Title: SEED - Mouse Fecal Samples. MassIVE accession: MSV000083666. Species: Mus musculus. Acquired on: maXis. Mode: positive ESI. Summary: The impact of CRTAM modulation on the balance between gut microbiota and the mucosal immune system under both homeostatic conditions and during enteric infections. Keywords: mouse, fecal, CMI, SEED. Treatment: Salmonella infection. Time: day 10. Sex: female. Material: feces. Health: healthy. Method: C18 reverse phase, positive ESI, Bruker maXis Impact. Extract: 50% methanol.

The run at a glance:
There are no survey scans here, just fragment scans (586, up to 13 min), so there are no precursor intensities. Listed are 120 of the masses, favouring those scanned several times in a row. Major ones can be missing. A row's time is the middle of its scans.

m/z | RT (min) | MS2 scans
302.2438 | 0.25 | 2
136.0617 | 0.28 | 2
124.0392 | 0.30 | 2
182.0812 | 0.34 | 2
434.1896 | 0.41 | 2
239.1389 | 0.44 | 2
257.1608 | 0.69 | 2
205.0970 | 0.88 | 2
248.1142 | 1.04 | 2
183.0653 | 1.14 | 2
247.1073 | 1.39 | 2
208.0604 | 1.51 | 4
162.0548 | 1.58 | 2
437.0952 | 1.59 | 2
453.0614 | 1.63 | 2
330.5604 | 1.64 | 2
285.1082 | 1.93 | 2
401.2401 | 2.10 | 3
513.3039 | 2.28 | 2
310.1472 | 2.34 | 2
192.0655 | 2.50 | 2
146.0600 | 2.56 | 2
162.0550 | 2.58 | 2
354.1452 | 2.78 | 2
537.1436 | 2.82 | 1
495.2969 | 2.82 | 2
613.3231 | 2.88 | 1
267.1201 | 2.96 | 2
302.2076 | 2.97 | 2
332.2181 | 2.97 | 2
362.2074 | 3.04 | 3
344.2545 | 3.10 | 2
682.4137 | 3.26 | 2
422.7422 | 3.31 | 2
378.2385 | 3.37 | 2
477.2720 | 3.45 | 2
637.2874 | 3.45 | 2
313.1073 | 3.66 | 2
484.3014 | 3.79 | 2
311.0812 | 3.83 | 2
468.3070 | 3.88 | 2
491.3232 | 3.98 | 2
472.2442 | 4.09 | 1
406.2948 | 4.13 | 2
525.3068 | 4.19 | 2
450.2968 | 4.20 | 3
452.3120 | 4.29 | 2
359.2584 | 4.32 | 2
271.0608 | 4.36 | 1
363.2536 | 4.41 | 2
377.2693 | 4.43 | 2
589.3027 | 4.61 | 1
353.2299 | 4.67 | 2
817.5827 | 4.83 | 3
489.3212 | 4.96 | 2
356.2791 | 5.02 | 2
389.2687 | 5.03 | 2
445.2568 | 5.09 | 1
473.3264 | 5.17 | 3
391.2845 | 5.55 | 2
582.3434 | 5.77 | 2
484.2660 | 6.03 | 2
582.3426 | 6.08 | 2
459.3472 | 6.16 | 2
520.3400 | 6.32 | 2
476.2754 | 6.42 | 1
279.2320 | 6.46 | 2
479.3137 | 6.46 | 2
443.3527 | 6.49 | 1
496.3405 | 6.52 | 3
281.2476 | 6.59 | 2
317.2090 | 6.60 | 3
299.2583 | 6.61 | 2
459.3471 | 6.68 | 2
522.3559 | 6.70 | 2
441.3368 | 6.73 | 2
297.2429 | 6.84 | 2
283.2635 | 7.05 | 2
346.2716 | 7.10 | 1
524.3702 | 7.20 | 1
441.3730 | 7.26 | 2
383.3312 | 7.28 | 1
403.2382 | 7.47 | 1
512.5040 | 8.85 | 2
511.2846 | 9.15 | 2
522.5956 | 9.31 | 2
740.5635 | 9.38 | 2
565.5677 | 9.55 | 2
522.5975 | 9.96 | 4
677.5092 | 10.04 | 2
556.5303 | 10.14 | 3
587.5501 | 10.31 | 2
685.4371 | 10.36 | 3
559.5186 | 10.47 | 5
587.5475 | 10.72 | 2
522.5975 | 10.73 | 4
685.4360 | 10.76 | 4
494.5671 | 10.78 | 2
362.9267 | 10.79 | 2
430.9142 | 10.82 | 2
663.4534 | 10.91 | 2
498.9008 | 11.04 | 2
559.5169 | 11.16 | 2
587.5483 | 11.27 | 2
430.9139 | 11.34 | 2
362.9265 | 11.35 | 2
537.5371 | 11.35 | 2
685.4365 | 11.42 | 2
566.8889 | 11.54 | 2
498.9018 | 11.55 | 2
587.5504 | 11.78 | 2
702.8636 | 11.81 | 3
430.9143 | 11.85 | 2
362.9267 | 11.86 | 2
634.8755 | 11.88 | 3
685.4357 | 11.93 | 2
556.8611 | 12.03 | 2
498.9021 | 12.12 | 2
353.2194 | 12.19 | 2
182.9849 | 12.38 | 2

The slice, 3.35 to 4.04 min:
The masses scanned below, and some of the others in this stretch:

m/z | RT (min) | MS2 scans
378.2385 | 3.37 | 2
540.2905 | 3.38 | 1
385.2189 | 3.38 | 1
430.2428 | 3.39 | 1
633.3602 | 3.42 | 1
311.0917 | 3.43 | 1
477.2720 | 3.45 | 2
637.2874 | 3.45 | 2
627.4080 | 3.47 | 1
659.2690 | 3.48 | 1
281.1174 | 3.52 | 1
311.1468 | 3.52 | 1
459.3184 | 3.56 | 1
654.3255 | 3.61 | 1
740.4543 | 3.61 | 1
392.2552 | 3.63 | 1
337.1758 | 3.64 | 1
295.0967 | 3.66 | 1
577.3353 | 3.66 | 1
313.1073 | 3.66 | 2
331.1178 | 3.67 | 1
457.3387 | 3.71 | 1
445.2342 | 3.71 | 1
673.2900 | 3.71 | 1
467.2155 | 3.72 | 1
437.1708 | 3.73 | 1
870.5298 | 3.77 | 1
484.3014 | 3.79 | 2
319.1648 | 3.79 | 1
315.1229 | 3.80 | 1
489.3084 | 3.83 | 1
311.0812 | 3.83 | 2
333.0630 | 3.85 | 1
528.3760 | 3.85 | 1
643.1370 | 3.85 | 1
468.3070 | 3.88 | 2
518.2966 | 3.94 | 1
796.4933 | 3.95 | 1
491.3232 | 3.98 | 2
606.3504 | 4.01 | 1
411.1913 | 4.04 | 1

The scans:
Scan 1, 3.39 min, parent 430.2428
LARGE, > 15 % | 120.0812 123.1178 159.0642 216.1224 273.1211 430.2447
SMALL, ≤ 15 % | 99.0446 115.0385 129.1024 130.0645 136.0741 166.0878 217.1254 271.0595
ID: Best ion formula, uncertain: C21H36NO8+. This scan alone may not settle the call.
Peaks:
  430.2447 precursor
  273.1211 C12H19NO6+•
  216.1224 C10H18NO4+
  159.0642 C7H11O4+
  130.0645 C9H8N+
  120.0812 C8H10N+
  115.0385 C5H7O3+
  99.0446 C5H7O2+
Possible structures for C21H35NO8 [M+H]+ (probability):
  27% COC(=O)CCC(=O)OCCN1C(C)(C)CC(OC(=O)CCC(=O)OC)CC1(C)C
  3% CC1(C)CC(OC(=O)CCCC(=O)O)CC(C)(C)N1CCOC(=O)CCCC(=O)O (in silico)
  70% not listed

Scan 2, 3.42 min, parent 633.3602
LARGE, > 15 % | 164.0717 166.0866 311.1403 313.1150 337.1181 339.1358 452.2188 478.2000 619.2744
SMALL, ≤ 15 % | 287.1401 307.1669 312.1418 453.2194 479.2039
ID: Ion C31H49N6O8+, likely [M+H]+ of C31H48N6O8; structure open. Class: Polypeptides. This scan alone may not settle the call.
Peaks:
  452.2188 C27H32O6+•
  339.1358 C20H15N6+
  313.1150 C12H17N4O6+
  311.1403 C21H17N3+•
  307.1669 C17H19N6+
  287.1401 C16H19N2O3+
  166.0866 C9H12NO2+
Possible structures for C31H48N6O8 [M+H]+ (probability):
  18% CC(C)C(NC(=O)C(NC(=O)C(NC(=O)C1CCCN1C(=O)C(Cc1ccc(O)cc1)NC(=O)CN)C(C)C)C(C)C)C(=O)O (in silico)
  82% not listed

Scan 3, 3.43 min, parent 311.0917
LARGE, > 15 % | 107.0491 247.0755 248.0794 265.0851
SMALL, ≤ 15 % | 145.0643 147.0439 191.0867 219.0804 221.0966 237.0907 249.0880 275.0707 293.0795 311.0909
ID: Composition C18H15O5+; not identified further.
Peaks:
  311.0909 precursor
  293.0795 C18H13O4+ (H2O lost)
  275.0707 C18H11O3+ (2 H2O lost)
  265.0851 C17H13O3+ (CH2O2 lost)
  247.0755 C17H11O2+ (CH2O2 + H2O lost)
  237.0907 C16H13O2+ (C2H2O3 lost)
  221.0966 C16H13O+ (C2H2O4 lost)
  219.0804 C16H11O+ (C2H4O4 lost)
  147.0439 C9H7O2+
  145.0643 C10H9O+
  107.0491 C7H7O+

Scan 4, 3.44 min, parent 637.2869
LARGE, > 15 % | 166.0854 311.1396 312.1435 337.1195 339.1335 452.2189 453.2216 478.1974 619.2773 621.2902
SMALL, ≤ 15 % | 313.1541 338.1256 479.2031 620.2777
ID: Ion C33H41N4O9+, likely [M+H]+ of C33H40N4O9; structure open.
Peaks:
  619.2773 C33H39N4O8+ (H2O lost)
  478.1974 C26H28N3O6+
  339.1335 C19H19N2O4+
  338.1256 C19H18N2O4+•
  337.1195 C19H17N2O4+
  313.1541 C18H21N2O3+
  311.1396 C18H19N2O3+
  166.0854 C9H12NO2+
Possible structures for C33H40N4O9 [M+H]+ (probability):
  6% CC1=C(CCC(=O)O)C(=Cc2[nH]c(CC3NC(=O)C(C(O)CO)=C3C)c(C)c2CCC(=O)O)N=C1C=C1NC(=O)C(C)=C1CCO (in silico)
  4% Cc1c(C=O)[nH]c(Cc2[nH]c3c(c2C)C(=O)C(C(=O)O)C3c2[nH]c(CC3NC(=O)C(CO)C3C)c(C)c2CCC(=O)O)c1CCO (in silico)
  90% not listed

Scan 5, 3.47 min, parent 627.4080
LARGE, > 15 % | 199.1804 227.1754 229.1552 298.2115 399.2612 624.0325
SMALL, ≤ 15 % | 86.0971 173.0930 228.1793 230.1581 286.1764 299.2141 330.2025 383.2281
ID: Ion C30H55N6O8+, likely [M+H]+ of C30H54N6O8; structure open.
Peaks:
  383.2281 C18H31N4O5+
  330.2025 C15H28N3O5+
  298.2115 C15H28N3O3+
  286.1764 C13H24N3O4+
  229.1552 C11H21N2O3+
  227.1754 C12H23N2O2+
  199.1804 C11H23N2O+
  86.0971 C5H12N+

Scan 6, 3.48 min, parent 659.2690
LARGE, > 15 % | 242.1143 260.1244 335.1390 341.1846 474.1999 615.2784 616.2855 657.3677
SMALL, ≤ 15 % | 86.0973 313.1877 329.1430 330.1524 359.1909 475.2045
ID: Elutes with scan 4, and together they fit one molecule, C33H40N4O9, as [M+H]+ there and [M+Na]+ here. The ion is then C33H40N4NaO9+.
Peaks:
  615.2784 C32H40N4NaO7+ (CO2 lost)
  475.2045 C22H32N2NaO8+
  330.1524 C13H25NNaO7+
  329.1430 C11H22N4NaO6+
  86.0973 C5H12N+

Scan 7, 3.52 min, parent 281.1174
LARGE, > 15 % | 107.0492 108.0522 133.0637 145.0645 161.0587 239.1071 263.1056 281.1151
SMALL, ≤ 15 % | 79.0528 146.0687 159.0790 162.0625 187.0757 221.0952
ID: Composition C18H17O3+; not identified further.
Peaks:
  281.1151 precursor
  263.1056 C18H15O2+ (H2O lost)
  239.1071 C16H15O2+ (C2H2O lost)
  221.0952 C16H13O+ (C2H4O2 lost)
  187.0757 C12H11O2+ (C6H6O lost)
  161.0587 C10H9O2+
  145.0645 C10H9O+
  133.0637 C9H9O+
  107.0492 C7H7O+
Possible structures (probability):
  24% Enterolactone, O=C1OCC(Cc2cccc(O)c2)C1Cc1cccc(O)c1 as [M+H-H2O]+
  9% O=CC(=Cc1ccc(O)cc1)CC=Cc1ccc(O)cc1 as [M+H]+
  67% not listed

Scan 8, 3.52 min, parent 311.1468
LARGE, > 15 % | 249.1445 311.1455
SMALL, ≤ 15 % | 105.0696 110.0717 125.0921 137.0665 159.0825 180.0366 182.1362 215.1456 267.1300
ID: Composition C14H24NaO6+; not identified further. Another ion of the same compound would help confirm this.

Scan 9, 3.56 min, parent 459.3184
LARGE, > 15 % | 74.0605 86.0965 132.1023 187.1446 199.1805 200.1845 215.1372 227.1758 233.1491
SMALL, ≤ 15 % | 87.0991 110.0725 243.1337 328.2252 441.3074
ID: Ion C22H43N4O6+, likely [M+H]+ of C22H42N4O6; structure open. Class: Polypeptides.
Peaks:
  441.3074 C22H41N4O5+ (H2O lost)
  243.1337 C11H19N2O4+
  233.1491 C10H21N2O4+
  227.1758 C12H23N2O2+
  199.1805 C11H23N2O+
  187.1446 C9H19N2O2+
  132.1023 C6H14NO2+
  86.0965 C5H12N+
  74.0605 C3H8NO+

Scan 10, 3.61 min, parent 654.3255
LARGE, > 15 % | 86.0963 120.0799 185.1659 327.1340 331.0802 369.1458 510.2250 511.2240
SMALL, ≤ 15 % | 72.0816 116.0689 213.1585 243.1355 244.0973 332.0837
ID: Fragments with one fitting formula: 86.0963 C5H12N+. Possible markers: 86.0963 (leucine or isoleucine immonium).

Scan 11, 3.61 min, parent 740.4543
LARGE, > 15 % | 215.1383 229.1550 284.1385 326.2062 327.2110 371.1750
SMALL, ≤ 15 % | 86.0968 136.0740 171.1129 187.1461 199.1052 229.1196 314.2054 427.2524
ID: Fragments with one fitting formula: 171.1129 C8H15N2O2+, 86.0968 C5H12N+.

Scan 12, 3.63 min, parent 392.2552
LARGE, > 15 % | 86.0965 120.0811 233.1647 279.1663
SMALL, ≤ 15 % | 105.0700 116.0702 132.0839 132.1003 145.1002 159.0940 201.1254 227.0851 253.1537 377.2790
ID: Ion C21H34N3O4+, likely [M+H]+ of C21H33N3O4; structure open.
Peaks:
  253.1537 C13H21N2O3+
  233.1647 C14H21N2O+
  145.1002 C11H13+
  120.0811 C8H10N+
  116.0702 C5H10NO2+
  105.0700 C8H9+
  86.0965 C5H12N+
Possible structures for C21H33N3O4 [M+H]+ (probability):
  14% Leu-Phe-Leu, CC(C)CC(N)C(=O)NC(Cc1ccccc1)C(=O)NC(CC(C)C)C(=O)O
  13% Ile-Phe-Ile, CCC(C)C(N)C(=O)NC(Cc1ccccc1)C(=O)NC(C(=O)O)C(C)CC
  10% Leu-Leu-Phe, CC(C)CC(N)C(=O)NC(CC(C)C)C(=O)NC(Cc1ccccc1)C(=O)O
  7% Ile-Phe-Leu, CCC(C)C(N)C(=O)NC(Cc1ccccc1)C(=O)NC(CC(C)C)C(=O)O
  6% Leu-Phe-Ile, CCC(C)C(NC(=O)C(Cc1ccccc1)NC(=O)C(N)CC(C)C)C(=O)O
  50% not listed

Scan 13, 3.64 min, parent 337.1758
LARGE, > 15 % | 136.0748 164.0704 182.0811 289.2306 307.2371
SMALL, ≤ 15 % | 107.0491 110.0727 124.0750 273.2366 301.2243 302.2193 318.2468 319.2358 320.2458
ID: Best ion formula, uncertain: C17H25N2O5+. Another ion of the same compound would help confirm this.
Peaks:
  182.0811 C9H12NO3+
  164.0704 C9H10NO2+
  136.0748 C8H10NO+
  124.0750 C7H10NO+
  107.0491 C7H7O+

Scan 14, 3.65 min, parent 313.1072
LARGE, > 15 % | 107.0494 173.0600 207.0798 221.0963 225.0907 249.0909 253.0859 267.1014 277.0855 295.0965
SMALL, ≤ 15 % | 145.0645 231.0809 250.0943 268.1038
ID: Composition C18H17O5+; not identified further.
Peaks:
  295.0965 C18H15O4+ (H2O lost)
  277.0855 C18H13O3+ (2 H2O lost)
  267.1014 C17H15O3+ (CH2O2 lost)
  253.0859 C16H13O3+ (C2H4O2 lost)
  249.0909 C17H13O2+ (CH2O2 + H2O lost)
  231.0809 C17H11O+
  225.0907 C15H13O2+ (C3H4O3 lost)
  221.0963 C16H13O+ (C2H4O4 lost)
  207.0798 C15H11O+
  173.0600 C11H9O2+
  145.0645 C10H9O+
  107.0494 C7H7O+

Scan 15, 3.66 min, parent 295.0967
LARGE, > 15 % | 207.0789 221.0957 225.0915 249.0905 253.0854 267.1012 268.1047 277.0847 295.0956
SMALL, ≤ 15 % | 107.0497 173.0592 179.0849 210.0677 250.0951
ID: Composition C18H15O4+; not identified further.
Peaks:
  295.0956 precursor
  277.0847 C18H13O3+ (H2O lost)
  267.1012 C17H15O3+ (CO lost)
  253.0854 C16H13O3+ (C2H2O lost)
  249.0905 C17H13O2+ (CH2O2 lost)
  225.0915 C15H13O2+ (C3H2O2 lost)
  221.0957 C16H13O+ (C2H2O3 lost)
  210.0677 C14H10O2+•
  179.0849 C14H11+
  173.0592 C11H9O2+
  107.0497 C7H7O+

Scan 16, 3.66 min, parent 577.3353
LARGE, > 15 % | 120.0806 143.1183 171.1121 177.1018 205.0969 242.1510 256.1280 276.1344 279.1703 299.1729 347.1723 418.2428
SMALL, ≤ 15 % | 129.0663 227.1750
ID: Ion C28H45N6O7+, likely [M+H]+ of C28H44N6O7; structure open.
Peaks:
  418.2428 C21H32N5O4+
  279.1703 C15H23N2O3+
  276.1344 C14H18N3O3+
  227.1750 C12H23N2O2+
  205.0969 C11H13N2O2+
  177.1018 C10H13N2O+
  171.1121 C8H15N2O2+
  143.1183 C7H15N2O+
  129.0663 C5H9N2O2+
  120.0806 C8H10N+

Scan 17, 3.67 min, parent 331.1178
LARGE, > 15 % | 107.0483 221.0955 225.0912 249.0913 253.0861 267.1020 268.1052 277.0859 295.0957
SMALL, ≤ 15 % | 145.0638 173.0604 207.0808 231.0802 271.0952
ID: Ion C18H19O6+, likely [M+H]+ of C18H18O6; structure open.
Peaks:
  295.0957 C18H15O4+ (2 H2O lost)
  277.0859 C18H13O3+ (3 H2O lost)
  271.0952 C16H15O4+ (C2H4O2 lost)
  267.1020 C17H15O3+ (CH2O2 + H2O lost)
  253.0861 C16H13O3+ (C2H6O3 lost)
  249.0913 C17H13O2+
  231.0802 C17H11O+
  225.0912 C15H13O2+
  221.0955 C16H13O+
  207.0808 C15H11O+
  173.0604 C11H9O2+
  145.0638 C10H9O+
  107.0483 C7H7O+

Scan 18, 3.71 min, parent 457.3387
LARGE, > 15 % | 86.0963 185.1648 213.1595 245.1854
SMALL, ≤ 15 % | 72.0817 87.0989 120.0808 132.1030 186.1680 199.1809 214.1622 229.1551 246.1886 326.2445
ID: Composition C23H45N4O5+; not identified further.
Peaks:
  245.1854 C12H25N2O3+
  229.1551 C11H21N2O3+
  213.1595 C11H21N2O2+
  185.1648 C10H21N2O+
  86.0963 C5H12N+
  72.0817 C4H10N+

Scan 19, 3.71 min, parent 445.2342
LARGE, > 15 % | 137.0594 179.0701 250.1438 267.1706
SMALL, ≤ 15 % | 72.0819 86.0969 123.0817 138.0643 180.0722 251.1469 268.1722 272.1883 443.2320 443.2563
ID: [M+H]+ of C24H32N2O6; best candidate, uncertain: JBIR-94, COc1cc(CCC(=O)NCCCCNC(=O)CCc2ccc(O)c(OC)c2)ccc1O.
Peaks:
  267.1706 C14H23N2O3+
  250.1438 C14H20NO3+
  179.0701 C10H11O3+
  137.0594 C8H9O2+
  86.0969 C5H12N+
Possible structures for C24H32N2O6 [M+H]+ (probability):
  64% JBIR-94, COc1cc(CCC(=O)NCCCCNC(=O)CCc2ccc(O)c(OC)c2)ccc1O
  36% not listed

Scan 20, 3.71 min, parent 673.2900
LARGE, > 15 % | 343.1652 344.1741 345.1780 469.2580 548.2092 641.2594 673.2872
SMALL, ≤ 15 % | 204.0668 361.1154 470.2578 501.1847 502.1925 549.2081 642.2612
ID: Not annotated.

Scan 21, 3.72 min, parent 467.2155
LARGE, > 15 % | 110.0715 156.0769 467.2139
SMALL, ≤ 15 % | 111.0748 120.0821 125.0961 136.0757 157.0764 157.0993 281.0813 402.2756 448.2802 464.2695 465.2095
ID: Appears at about the same time as scan 19, and together they fit one molecule, C24H32N2O6, as [M+H]+ there and [M+Na]+ here. The ion is then C24H32N2NaO6+.

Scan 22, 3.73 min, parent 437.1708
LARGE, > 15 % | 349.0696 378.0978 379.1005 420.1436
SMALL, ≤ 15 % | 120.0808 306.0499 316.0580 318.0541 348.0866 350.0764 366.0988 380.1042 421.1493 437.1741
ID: Tentative formulas, best first: C24H25N2O6+ 0.88; C16H29N4O8S+ 0.08. Under C24H25N2O6+: assigned product ions: 420.1436 C24H22NO6+, 378.0978 C21H16NO6+, 349.0696 C20H13O6+, 348.0866 C20H14NO5+, 120.0808 C8H10N+. Neutral losses: NH3 to 420.1436, C3H9N to 378.0978.

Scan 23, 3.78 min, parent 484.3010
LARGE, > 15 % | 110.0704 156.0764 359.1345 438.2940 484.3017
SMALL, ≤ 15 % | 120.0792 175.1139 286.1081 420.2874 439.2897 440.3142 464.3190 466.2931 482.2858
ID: Best ion formula, uncertain: C24H42N3O7+. This scan alone may not settle the call.

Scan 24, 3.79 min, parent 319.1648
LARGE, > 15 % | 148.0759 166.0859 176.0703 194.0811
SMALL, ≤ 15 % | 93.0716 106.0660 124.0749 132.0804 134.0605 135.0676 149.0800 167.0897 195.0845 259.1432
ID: Ion C17H23N2O4+, likely [M+H]+ of C17H22N2O4; structure open.
Peaks:
  259.1432 C15H19N2O2+ (C2H4O2 lost)
  194.0811 C10H12NO3+
  176.0703 C10H10NO2+
  166.0859 C9H12NO2+
  148.0759 C9H10NO+
  135.0676 C8H9NO+•
  134.0605 C8H8NO+
  124.0749 C7H10NO+
  106.0660 C7H8N+

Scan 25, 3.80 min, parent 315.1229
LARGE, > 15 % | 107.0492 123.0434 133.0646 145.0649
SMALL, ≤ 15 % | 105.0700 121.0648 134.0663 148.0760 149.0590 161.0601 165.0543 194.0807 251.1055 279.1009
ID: Ion C18H19O5+, likely [M+H]+ of C18H18O5; structure open.
Peaks:
  279.1009 C18H15O3+ (2 H2O lost)
  251.1055 C17H15O2+ (CH2O2 + H2O lost)
  165.0543 C9H9O3+
  161.0601 C10H9O2+
  149.0590 C9H9O2+
  145.0649 C10H9O+
  133.0646 C9H9O+
  123.0434 C7H7O2+
  121.0648 C8H9O+
  107.0492 C7H7O+
  105.0700 C8H9+
Possible structures for C18H18O5 [M+H]+ (probability):
  26% 5-Hydroxyenterolactone, O=C1OCC(Cc2cccc(O)c2)C1Cc1cc(O)cc(O)c1
  10% 4'-Hydroxyenterolactone, O=C1OCC(Cc2ccc(O)c(O)c2)C1Cc1cccc(O)c1
  8% 4-Hydroxyenterolactone, O=C1OCC(Cc2cccc(O)c2)C1Cc1ccc(O)c(O)c1
  4% 6'-Hydroxyenterolactone, O=C1OCC(Cc2cc(O)ccc2O)C1Cc1cccc(O)c1
  4% 6-Hydroxyenterolactone, O=C1OCC(Cc2cccc(O)c2)C1Cc1cc(O)ccc1O
  48% not listed

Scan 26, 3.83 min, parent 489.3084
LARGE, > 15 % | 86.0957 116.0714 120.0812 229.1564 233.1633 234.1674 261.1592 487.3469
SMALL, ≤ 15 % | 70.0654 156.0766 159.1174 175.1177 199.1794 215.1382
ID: Ion C26H41N4O5+, likely [M+H]+ of C26H40N4O5; structure open. This scan alone may not settle the call.
Peaks:
  261.1592 C15H21N2O2+
  229.1564 C14H19N3+•
  215.1382 C10H19N2O3+
  159.1174 C12H15+
  156.0766 C6H10N3O2+
  120.0812 C8H10N+
  116.0714 C5H10NO2+
  86.0957 C5H12N+
  70.0654 C4H8N+

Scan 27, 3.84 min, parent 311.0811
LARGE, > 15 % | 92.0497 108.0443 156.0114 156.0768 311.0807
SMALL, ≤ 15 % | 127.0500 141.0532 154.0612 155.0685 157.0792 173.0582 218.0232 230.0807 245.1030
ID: [M+H]+ of C12H14N4O4S, probably Sulfadimethoxine, COc1cc(NS(=O)(=O)c2ccc(N)cc2)nc(OC)n1. Class: Benzene and substituted derivatives.
Peaks:
  311.0807 precursor
  245.1030 C12H13N4O2+ (H2O2S lost)
  218.0232 C6H8N3O4S+ (C6H7N lost)
  156.0768 C6H10N3O2+
  156.0114 C6H6NO2S+
  154.0612 C6H8N3O2+
  127.0500 C5H7N2O2+
  108.0443 C6H6NO+
  92.0497 C6H6N+
Possible structures for C12H14N4O4S [M+H]+ (probability):
  79% Sulfadimethoxine, COc1cc(NS(=O)(=O)c2ccc(N)cc2)nc(OC)n1
  9% sulphamoprine, COc1cc(OC)nc(NS(=O)(=O)c2ccc(N)cc2)n1
  5% Sulfadoxine, COc1ncnc(NS(=O)(=O)c2ccc(N)cc2)c1OC
  7% not listed

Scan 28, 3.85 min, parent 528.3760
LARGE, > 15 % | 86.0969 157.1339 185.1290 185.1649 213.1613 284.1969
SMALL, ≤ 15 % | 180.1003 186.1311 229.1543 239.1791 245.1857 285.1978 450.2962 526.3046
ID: Ion C26H50N5O6+, likely [M+H]+ of C26H49N5O6; structure open.
Peaks:
  450.2962 C24H40N3O5+
  284.1969 C14H26N3O3+
  245.1857 C12H25N2O3+
  239.1791 C18H23+
  229.1543 C11H21N2O3+
  185.1649 C10H21N2O+
  185.1290 C9H17N2O2+
  157.1339 C8H17N2O+
  86.0969 C5H12N+

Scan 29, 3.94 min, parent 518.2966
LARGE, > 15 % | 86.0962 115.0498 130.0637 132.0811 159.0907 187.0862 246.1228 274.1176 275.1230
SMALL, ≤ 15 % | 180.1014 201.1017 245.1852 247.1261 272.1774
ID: Ion C26H40N5O6+, likely [M+H]+ of C26H39N5O6; structure open. Class: Polypeptides.
Peaks:
  274.1176 C14H16N3O3+
  246.1228 C13H16N3O2+
  245.1852 C12H25N2O3+
  201.1017 C12H13N2O+
  187.0862 C11H11N2O+
  180.1014 C10H14NO2+
  159.0907 C10H11N2+
  132.0811 C9H10N+
  115.0498 C4H7N2O2+
  86.0962 C5H12N+

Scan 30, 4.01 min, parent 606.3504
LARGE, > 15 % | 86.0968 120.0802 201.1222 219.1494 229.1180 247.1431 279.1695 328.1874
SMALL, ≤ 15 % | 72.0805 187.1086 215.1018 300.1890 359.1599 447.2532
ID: Ion C30H48N5O8+, likely [M+H]+ of C30H47N5O8; structure open.
Peaks:
  359.1599 C19H23N2O5+
  328.1874 C15H26N3O5+
  279.1695 C15H23N2O3+
  247.1431 C14H19N2O2+
  229.1180 C10H17N2O4+
  219.1494 C13H19N2O+
  215.1018 C9H15N2O4+
  187.1086 C8H15N2O3+
  120.0802 C8H10N+
  86.0968 C5H12N+
  72.0805 C4H10N+

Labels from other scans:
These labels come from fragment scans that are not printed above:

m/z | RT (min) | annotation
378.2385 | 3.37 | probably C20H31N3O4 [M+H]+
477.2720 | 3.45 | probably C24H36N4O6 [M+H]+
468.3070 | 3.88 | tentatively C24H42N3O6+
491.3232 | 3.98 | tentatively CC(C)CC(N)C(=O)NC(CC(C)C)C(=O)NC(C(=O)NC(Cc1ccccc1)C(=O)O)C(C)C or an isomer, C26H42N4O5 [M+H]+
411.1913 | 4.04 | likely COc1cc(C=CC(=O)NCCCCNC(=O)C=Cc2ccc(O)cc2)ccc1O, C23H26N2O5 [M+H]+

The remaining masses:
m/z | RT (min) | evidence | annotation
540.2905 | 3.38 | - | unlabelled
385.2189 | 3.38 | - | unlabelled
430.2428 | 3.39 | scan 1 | tentatively C21H36NO8+
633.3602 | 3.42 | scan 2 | probably C31H48N6O8 [M+H]+
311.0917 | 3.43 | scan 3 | C18H15O5+
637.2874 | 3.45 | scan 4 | probably C33H40N4O9 [M+H]+
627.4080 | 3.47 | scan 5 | probably C30H54N6O8 [M+H]+
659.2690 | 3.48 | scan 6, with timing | probably [M+Na]+ of the molecule that gives 637.2874 (C33H40N4O9)
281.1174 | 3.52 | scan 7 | C18H17O3+
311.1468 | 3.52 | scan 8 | probably C14H24NaO6+
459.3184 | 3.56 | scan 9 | probably C22H42N4O6 [M+H]+
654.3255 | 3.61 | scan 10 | unlabelled
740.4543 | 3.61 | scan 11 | unlabelled
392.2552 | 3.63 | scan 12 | probably C21H33N3O4 [M+H]+
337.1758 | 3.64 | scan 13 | tentatively C17H25N2O5+
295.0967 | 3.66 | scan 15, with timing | probably [M+H-2H2O]+ of the molecule that gives 331.1178 (C18H18O6)
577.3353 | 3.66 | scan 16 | probably C28H44N6O7 [M+H]+
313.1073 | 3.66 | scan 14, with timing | probably [M+H-H2O]+ of the molecule that gives 331.1178 (C18H18O6)
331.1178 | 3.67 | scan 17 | probably C18H18O6 [M+H]+
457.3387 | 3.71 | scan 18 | C23H45N4O5+
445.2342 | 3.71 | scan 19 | tentatively JBIR-94, C24H32N2O6 [M+H]+
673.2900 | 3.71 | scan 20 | unlabelled
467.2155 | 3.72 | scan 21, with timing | probably [M+Na]+ of the molecule that gives 445.2342 (tentatively JBIR-94)
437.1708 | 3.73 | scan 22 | unlabelled
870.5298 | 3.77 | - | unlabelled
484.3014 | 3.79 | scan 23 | tentatively C24H42N3O7+
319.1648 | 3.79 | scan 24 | probably C17H22N2O4 [M+H]+
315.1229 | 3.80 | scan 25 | probably C18H18O5 [M+H]+
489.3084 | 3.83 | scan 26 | probably C26H40N4O5 [M+H]+
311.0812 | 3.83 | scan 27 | likely Sulfadimethoxine, C12H14N4O4S [M+H]+, often an added standard
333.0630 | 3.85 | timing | probably [M+Na]+ of the molecule that gives 311.0812 (likely Sulfadimethoxine), often an added standard
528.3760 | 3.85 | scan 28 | probably C26H49N5O6 [M+H]+
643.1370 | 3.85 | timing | probably [2M+Na]+ of the molecule that gives 311.0812 (likely Sulfadimethoxine), often an added standard
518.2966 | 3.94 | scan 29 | probably C26H39N5O6 [M+H]+
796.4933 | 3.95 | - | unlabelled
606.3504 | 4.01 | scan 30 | probably C30H47N5O8 [M+H]+

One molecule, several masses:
- At 3.45 min, 2 masses probably come from one molecule, C33H40N4O9: 637.2874 [M+H]+ and 659.2690 [M+Na]+.
- At 3.67 min, 3 masses probably come from one molecule, C18H18O6: 331.1178 [M+H]+, 313.1073 [M+H-H2O]+ and 295.0967 [M+H-2H2O]+.
- At 3.71 min, 2 masses probably come from one molecule, tentatively JBIR-94 (C24H32N2O6): 445.2342 [M+H]+ and 467.2155 [M+Na]+.
- At 3.83 min, 3 masses probably come from one molecule, likely Sulfadimethoxine (C12H14N4O4S), often an added standard: 311.0812 [M+H]+, 333.0630 [M+Na]+ and 643.1370 [2M+Na]+.